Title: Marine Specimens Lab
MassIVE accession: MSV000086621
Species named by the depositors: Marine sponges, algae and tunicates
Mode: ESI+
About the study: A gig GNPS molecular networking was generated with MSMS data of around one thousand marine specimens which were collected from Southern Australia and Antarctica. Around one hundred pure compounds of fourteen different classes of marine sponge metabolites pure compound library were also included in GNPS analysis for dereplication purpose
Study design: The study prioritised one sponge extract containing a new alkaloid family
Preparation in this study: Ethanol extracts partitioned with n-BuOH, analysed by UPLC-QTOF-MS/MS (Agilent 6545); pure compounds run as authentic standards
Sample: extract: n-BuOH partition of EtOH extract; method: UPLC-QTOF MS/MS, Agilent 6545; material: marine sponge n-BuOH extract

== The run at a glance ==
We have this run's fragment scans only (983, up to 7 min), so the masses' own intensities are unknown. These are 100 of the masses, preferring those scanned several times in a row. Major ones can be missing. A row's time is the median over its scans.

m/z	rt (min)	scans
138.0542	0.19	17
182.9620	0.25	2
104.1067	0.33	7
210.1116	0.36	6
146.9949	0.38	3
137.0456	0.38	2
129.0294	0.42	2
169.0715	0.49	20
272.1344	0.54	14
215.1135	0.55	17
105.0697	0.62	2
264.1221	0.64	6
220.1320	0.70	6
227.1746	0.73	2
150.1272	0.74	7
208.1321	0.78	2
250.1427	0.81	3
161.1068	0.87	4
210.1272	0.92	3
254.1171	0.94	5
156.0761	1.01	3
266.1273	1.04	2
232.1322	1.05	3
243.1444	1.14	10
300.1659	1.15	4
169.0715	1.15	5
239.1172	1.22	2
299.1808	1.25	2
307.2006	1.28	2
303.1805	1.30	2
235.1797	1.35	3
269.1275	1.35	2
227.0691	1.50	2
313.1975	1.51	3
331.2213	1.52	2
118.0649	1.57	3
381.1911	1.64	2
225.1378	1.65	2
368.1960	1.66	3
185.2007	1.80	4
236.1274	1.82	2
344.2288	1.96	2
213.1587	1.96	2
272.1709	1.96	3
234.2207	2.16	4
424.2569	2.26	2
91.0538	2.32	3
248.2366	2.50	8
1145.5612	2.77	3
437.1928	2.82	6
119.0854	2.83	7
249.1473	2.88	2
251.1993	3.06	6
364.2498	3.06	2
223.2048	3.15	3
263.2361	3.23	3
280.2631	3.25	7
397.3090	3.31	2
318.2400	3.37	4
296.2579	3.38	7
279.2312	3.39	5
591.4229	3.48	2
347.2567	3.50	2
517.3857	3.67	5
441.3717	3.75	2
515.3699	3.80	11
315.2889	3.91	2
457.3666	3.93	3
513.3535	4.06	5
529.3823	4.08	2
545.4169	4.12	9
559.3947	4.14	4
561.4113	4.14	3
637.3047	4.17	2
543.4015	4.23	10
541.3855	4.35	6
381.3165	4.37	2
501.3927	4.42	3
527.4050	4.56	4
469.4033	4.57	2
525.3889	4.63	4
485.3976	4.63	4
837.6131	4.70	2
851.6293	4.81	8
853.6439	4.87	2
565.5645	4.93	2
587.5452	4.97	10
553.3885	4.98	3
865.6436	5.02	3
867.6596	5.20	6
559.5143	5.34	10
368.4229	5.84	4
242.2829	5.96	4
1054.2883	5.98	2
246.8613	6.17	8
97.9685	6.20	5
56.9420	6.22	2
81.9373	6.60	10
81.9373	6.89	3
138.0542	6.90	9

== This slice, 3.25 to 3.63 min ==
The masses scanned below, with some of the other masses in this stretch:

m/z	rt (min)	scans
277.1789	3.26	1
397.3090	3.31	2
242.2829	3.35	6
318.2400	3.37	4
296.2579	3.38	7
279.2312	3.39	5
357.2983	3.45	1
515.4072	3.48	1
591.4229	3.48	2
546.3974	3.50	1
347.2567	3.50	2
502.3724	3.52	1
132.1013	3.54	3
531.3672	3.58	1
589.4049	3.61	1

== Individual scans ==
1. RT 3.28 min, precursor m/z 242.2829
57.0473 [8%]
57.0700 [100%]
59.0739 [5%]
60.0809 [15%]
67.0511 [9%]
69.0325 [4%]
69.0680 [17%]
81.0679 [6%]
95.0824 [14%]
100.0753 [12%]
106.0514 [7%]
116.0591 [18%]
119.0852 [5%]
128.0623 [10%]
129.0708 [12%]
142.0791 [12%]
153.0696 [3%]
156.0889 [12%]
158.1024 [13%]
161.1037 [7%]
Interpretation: Composition C16H36N+; not identified further.
Fragment ions: 57.0700 C4H9+; 60.0809 C3H10N+

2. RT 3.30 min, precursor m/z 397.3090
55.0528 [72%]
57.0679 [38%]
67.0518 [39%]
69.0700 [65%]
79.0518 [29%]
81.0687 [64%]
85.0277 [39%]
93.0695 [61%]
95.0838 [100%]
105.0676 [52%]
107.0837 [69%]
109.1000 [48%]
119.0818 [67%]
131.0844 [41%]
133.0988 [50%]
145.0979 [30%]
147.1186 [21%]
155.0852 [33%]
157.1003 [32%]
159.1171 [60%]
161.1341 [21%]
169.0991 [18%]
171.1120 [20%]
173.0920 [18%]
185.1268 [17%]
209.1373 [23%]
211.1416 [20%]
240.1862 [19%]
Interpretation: Best ion formula, uncertain: C27H41O2+. Much of the strong signal is not assigned to this ion.

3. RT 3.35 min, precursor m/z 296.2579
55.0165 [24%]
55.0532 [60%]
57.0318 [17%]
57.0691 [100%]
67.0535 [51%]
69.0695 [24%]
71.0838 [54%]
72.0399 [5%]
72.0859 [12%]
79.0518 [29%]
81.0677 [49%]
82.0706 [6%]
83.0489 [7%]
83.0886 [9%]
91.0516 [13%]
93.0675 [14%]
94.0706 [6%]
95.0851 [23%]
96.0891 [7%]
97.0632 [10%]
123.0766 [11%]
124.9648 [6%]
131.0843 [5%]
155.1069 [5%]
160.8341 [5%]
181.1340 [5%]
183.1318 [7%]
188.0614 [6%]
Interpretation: Composition C18H34NO2+; not identified further. Another ion of the same compound would help confirm this.
Fragment ions: 55.0165 C3H3O+; 55.0532 C4H7+; 57.0691 C4H9+; 67.0535 C5H7+; 69.0695 C5H9+; 83.0489 C5H7O+; 95.0851 C7H11+; 97.0632 C6H9O+; 131.0843 C10H11+; 155.1069 C9H15O2+

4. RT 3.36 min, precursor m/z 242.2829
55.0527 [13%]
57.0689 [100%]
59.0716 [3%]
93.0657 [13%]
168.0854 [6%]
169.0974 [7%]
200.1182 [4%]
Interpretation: Composition C16H36N+; not identified further. Likely class: Organonitrogen compounds.
Fragment ions: 55.0527 C4H7+; 57.0689 C4H9+

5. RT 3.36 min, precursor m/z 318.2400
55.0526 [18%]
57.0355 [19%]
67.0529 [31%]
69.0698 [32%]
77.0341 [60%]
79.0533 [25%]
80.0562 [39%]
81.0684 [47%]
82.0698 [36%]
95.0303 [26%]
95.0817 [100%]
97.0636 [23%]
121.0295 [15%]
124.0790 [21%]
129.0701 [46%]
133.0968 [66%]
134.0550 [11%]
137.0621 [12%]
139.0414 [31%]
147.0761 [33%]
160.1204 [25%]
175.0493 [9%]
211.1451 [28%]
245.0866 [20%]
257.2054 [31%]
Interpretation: Best ion formula, uncertain: C20H32NO2+. A better scan would help confirm this. Much of the strong signal is not assigned to this ion.

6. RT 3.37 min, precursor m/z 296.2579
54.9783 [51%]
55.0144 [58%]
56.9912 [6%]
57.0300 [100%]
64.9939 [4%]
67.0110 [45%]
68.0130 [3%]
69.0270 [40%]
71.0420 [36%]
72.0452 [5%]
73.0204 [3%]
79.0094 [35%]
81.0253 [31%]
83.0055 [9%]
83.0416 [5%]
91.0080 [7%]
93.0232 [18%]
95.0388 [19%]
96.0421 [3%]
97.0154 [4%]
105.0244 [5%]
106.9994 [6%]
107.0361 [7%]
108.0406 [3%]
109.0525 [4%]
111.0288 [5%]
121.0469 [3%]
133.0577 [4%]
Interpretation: Composition C18H34NO2+; not identified further. A better scan would help confirm this. Much of the strong signal is not assigned to this ion.

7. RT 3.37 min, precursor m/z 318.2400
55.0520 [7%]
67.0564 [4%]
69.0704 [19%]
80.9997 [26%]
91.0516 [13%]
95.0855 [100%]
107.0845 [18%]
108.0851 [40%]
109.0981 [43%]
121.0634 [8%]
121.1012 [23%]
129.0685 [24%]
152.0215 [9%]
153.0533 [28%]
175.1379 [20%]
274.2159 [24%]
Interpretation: Composition C18H33NNaO2+; not identified further. Another ion of the same compound would help confirm this.
Fragment ions: 69.0704 C5H9+; 95.0855 C7H11+; 107.0845 C8H11+; 121.1012 C9H13+

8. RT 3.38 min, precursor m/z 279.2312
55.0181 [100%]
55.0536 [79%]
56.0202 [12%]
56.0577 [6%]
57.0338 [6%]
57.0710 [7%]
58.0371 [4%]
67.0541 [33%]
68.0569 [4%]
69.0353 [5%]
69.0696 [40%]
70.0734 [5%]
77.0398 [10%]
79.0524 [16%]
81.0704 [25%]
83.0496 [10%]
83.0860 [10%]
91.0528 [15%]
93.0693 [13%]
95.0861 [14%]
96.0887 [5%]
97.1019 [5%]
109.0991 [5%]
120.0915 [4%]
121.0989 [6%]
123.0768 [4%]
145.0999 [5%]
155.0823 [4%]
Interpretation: Composition C18H31O2+; not identified further.
Fragment ions: 55.0181 C3H3O+; 55.0536 C4H7+; 57.0338 C3H5O+; 57.0710 C4H9+; 67.0541 C5H7+; 69.0696 C5H9+; 77.0398 C6H5+; 81.0704 C6H9+; 83.0496 C5H7O+; 83.0860 C6H11+; 91.0528 C7H7+; 93.0693 C7H9+; 95.0861 C7H11+; 97.1019 C7H13+; 145.0999 C11H13+

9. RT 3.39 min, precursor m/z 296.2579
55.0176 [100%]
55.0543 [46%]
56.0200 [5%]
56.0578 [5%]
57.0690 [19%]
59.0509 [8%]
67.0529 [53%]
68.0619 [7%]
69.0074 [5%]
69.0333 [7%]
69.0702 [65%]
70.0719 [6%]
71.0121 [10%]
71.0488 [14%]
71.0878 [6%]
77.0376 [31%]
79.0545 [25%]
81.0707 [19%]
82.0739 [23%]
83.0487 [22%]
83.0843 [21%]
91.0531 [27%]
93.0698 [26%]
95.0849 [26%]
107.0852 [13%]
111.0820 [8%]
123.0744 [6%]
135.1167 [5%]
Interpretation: Composition C18H34NO2+; not identified further.
Fragment ions: 55.0176 C3H3O+; 55.0543 C4H7+; 57.0690 C4H9+; 67.0529 C5H7+; 69.0333 C4H5O+; 69.0702 C5H9+; 71.0121 C3H3O2+; 71.0488 C4H7O+; 77.0376 C6H5+; 79.0545 C6H7+; 81.0707 C6H9+; 83.0487 C5H7O+; 83.0843 C6H11+; 91.0531 C7H7+; 93.0698 C7H9+; 95.0849 C7H11+; 107.0852 C8H11+; 135.1167 C10H15+

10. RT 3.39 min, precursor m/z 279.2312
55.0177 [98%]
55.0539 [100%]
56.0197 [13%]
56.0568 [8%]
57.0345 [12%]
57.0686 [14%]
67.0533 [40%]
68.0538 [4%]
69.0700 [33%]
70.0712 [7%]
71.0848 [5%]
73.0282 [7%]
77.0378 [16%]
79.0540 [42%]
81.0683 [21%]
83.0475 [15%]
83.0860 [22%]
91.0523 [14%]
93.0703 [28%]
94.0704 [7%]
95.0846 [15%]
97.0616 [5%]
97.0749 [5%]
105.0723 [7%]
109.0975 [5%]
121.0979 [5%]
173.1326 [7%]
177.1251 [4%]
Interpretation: Composition C18H31O2+; not identified further.
Fragment ions: 55.0177 C3H3O+; 55.0539 C4H7+; 57.0345 C3H5O+; 57.0686 C4H9+; 67.0533 C5H7+; 69.0700 C5H9+; 71.0848 C5H11+; 73.0282 C3H5O2+; 77.0378 C6H5+; 79.0540 C6H7+; 81.0683 C6H9+; 83.0860 C6H11+; 93.0703 C7H9+; 95.0846 C7H11+

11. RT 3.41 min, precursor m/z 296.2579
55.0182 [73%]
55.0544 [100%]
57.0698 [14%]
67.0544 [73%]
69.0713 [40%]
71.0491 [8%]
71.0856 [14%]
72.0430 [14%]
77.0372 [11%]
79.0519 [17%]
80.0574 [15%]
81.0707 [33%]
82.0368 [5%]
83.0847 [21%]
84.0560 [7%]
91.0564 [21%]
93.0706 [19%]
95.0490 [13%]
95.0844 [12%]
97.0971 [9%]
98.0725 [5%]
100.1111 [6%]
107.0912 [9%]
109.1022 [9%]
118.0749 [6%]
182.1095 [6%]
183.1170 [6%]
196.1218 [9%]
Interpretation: Composition C18H34NO2+; not identified further.
Fragment ions: 55.0182 C3H3O+; 55.0544 C4H7+; 57.0698 C4H9+; 67.0544 C5H7+; 71.0491 C4H7O+; 71.0856 C5H11+; 72.0430 C3H6NO+; 77.0372 C6H5+; 81.0707 C6H9+; 83.0847 C6H11+; 93.0706 C7H9+; 95.0490 C6H7O+; 95.0844 C7H11+; 100.1111 C6H14N+; 109.1022 C8H13+

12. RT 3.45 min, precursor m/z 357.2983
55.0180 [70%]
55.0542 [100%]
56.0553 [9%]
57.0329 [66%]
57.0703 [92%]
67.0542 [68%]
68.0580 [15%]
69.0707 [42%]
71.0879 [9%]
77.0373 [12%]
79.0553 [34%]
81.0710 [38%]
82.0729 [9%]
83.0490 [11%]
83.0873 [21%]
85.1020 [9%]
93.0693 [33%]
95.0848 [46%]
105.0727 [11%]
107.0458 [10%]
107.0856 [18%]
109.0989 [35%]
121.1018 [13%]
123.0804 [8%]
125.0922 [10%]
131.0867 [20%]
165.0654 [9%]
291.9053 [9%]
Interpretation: C21H41O4+; most likely C21H40O4 as [M+H]+. No structure assigned. Likely class: Glycerolipids.
Fragment ions: 55.0180 C3H3O+; 55.0542 C4H7+; 57.0329 C3H5O+; 57.0703 C4H9+; 67.0542 C5H7+; 69.0707 C5H9+; 77.0373 C6H5+; 79.0553 C6H7+; 81.0710 C6H9+; 83.0490 C5H7O+; 85.1020 C6H13+; 93.0693 C7H9+; 95.0848 C7H11+; 107.0856 C8H11+; 121.1018 C9H13+; 123.0804 C8H11O+; 131.0867 C10H11+

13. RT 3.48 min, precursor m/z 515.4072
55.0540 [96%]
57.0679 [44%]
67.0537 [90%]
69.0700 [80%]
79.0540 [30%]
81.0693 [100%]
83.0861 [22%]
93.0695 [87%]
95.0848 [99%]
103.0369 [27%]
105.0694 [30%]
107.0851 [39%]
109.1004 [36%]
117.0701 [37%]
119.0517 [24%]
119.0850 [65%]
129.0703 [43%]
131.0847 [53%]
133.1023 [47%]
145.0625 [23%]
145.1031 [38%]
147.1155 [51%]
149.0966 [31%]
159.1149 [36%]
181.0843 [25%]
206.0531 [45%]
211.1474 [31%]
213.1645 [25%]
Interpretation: Best ion formula, uncertain: C33H55O4+.
Fragment ions: 55.0540 C4H7+; 67.0537 C5H7+; 69.0700 C5H9+; 79.0540 C6H7+; 81.0693 C6H9+; 83.0861 C6H11+; 93.0695 C7H9+; 95.0848 C7H11+; 105.0694 C8H9+; 107.0851 C8H11+; 109.1004 C8H13+; 117.0701 C9H9+; 119.0850 C9H11+; 129.0703 C10H9+; 131.0847 C10H11+; 133.1023 C10H13+; 147.1155 C11H15+; 149.0966 C10H13O+; 181.0843 C10H13O3+; 211.1474 C16H19+; 213.1645 C16H21+

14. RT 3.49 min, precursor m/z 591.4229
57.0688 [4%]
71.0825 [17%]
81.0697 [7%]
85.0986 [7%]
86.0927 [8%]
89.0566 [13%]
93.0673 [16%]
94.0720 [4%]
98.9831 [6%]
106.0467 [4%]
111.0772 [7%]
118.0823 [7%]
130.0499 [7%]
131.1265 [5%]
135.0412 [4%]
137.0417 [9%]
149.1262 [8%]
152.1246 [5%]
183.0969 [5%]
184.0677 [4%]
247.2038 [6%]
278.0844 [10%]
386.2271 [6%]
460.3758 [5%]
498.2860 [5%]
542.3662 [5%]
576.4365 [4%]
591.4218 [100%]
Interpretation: Best ion formula, uncertain: C31H60NO9+. The selected precursor is its M+1 isotope peak.

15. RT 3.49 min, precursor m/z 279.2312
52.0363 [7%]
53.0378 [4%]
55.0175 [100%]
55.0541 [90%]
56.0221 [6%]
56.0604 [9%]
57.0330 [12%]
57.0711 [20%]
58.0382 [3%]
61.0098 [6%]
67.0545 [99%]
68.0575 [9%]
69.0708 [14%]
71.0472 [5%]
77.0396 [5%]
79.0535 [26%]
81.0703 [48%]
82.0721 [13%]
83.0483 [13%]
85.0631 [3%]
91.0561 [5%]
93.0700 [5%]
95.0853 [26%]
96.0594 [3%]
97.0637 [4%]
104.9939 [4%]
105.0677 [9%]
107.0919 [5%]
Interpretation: Composition C18H31O2+; not identified further.
Fragment ions: 53.0378 C4H5+; 55.0175 C3H3O+; 55.0541 C4H7+; 57.0330 C3H5O+; 57.0711 C4H9+; 67.0545 C5H7+; 69.0708 C5H9+; 77.0396 C6H5+; 79.0535 C6H7+; 81.0703 C6H9+; 83.0483 C5H7O+; 93.0700 C7H9+; 95.0853 C7H11+

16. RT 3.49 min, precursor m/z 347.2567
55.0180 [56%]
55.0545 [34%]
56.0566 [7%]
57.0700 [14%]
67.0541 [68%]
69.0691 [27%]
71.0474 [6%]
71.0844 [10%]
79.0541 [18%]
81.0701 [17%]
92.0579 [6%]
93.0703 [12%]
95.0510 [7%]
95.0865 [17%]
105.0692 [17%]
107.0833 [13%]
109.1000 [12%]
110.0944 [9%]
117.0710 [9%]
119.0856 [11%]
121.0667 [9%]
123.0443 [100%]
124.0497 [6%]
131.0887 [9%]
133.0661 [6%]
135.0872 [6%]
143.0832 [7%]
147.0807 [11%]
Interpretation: Composition C22H35O3+; not identified further.
Fragment ions: 55.0180 C3H3O+; 55.0545 C4H7+; 57.0700 C4H9+; 67.0541 C5H7+; 69.0691 C5H9+; 71.0844 C5H11+; 79.0541 C6H7+; 81.0701 C6H9+; 93.0703 C7H9+; 95.0865 C7H11+; 105.0692 C8H9+; 109.1000 C8H13+; 117.0710 C9H9+; 119.0856 C9H11+; 123.0443 C7H7O2+; 133.0661 C9H9O+; 147.0807 C10H11O+

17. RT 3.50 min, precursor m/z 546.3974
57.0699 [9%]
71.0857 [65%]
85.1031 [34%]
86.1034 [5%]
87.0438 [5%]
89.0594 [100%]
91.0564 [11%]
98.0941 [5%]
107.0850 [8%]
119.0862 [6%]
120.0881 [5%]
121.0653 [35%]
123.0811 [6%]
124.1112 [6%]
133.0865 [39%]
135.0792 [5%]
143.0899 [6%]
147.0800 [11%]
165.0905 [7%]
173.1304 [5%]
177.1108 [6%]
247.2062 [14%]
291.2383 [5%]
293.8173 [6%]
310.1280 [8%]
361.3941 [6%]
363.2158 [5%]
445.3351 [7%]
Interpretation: [M+NH4]+ of C29H52O8; a weak lead is CCCCCCCCCc1ccc(OCCOCCOCCOCCOCCOCCOCCO)cc1 or something close to it.
Fragment ions: 57.0699 C4H9+; 71.0857 C5H11+; 87.0438 C4H7O2+; 107.0850 C8H11+; 119.0862 C9H11+; 121.0653 C8H9O+; 123.0811 C8H11O+; 135.0792 C9H11O+; 147.0800 C10H11O+; 165.0905 C10H13O2+; 247.2062 C17H27O+
Ranked candidates for C29H52O8 [M+NH4]+: CCCCCCCCCc1ccc(OCCOCCOCCOCCOCCOCCOCCO)cc1 0.40; CCCCCCC(C)(C)c1ccc(OCCOCCOCCOCCOCCOCCOCCO)cc1 0.04; not listed 0.56

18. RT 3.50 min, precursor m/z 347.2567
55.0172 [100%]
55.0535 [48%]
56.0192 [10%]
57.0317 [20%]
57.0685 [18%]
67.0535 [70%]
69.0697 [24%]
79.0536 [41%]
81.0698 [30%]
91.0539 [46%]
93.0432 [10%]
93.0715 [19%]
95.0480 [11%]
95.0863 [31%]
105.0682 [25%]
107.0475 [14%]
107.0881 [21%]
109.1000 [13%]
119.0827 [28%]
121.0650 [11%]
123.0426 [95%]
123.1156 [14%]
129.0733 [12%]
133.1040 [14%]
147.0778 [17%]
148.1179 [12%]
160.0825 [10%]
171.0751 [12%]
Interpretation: Composition C22H35O3+; not identified further.
Fragment ions: 55.0172 C3H3O+; 55.0535 C4H7+; 57.0685 C4H9+; 67.0535 C5H7+; 69.0697 C5H9+; 79.0536 C6H7+; 81.0698 C6H9+; 91.0539 C7H7+; 95.0480 C6H7O+; 95.0863 C7H11+; 107.0475 C7H7O+; 109.1000 C8H13+; 121.0650 C8H9O+; 123.0426 C7H7O2+; 123.1156 C9H15+

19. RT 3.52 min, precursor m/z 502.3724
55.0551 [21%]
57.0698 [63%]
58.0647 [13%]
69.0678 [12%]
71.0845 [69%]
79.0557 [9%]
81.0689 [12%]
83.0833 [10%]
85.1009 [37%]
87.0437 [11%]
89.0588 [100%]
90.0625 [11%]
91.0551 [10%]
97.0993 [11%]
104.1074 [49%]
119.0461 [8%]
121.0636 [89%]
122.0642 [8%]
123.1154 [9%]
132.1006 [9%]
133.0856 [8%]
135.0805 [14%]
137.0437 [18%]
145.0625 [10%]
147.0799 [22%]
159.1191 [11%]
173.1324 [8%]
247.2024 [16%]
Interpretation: Best ion formula, uncertain: C27H52NO7+. A better scan would help confirm this.
Fragment ions: 55.0551 C4H7+; 57.0698 C4H9+; 71.0845 C5H11+; 81.0689 C6H9+; 85.1009 C6H13+; 87.0437 C4H7O2+; 91.0551 C7H7+; 121.0636 C8H9O+; 123.1154 C9H15+; 135.0805 C9H11O+; 137.0437 C4H9O5+; 147.0799 C10H11O+; 173.1324 C13H17+

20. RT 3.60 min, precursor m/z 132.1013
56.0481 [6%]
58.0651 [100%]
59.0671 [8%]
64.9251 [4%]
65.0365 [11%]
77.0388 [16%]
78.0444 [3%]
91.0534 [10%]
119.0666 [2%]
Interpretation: Composition C6H14NO2+; not identified further. A better scan would help confirm this.
Fragment ions: 56.0481 C3H6N+ (C3H8O2 lost); 58.0651 C3H8N+ (C3H6O2 lost)

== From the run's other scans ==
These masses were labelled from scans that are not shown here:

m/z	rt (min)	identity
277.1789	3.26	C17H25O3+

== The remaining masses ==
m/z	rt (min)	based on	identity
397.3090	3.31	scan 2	tentatively C27H41O2+ (the spectrum may be mixed)
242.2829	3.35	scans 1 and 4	C16H36N+
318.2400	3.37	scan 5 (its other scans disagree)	tentatively C20H32NO2+ (the spectrum may be mixed)
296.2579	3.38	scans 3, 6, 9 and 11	probably C18H34NO2+
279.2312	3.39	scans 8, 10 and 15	C18H31O2+
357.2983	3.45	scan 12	probably C21H40O4 [M+H]+
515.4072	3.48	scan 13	tentatively C33H55O4+
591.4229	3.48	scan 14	perhaps an isotope peak of C31H60NO9+
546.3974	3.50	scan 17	tentatively CCCCCCCCCc1ccc(OCCOCCOCCOCCOCCOCCOCCO)cc1 or an isomer, C29H52O8 [M+NH4]+, usually a lab contaminant
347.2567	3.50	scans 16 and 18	C22H35O3+
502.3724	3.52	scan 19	tentatively C27H52NO7+
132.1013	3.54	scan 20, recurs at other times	probably C6H14NO2+ (perhaps background, or a peak's tail)
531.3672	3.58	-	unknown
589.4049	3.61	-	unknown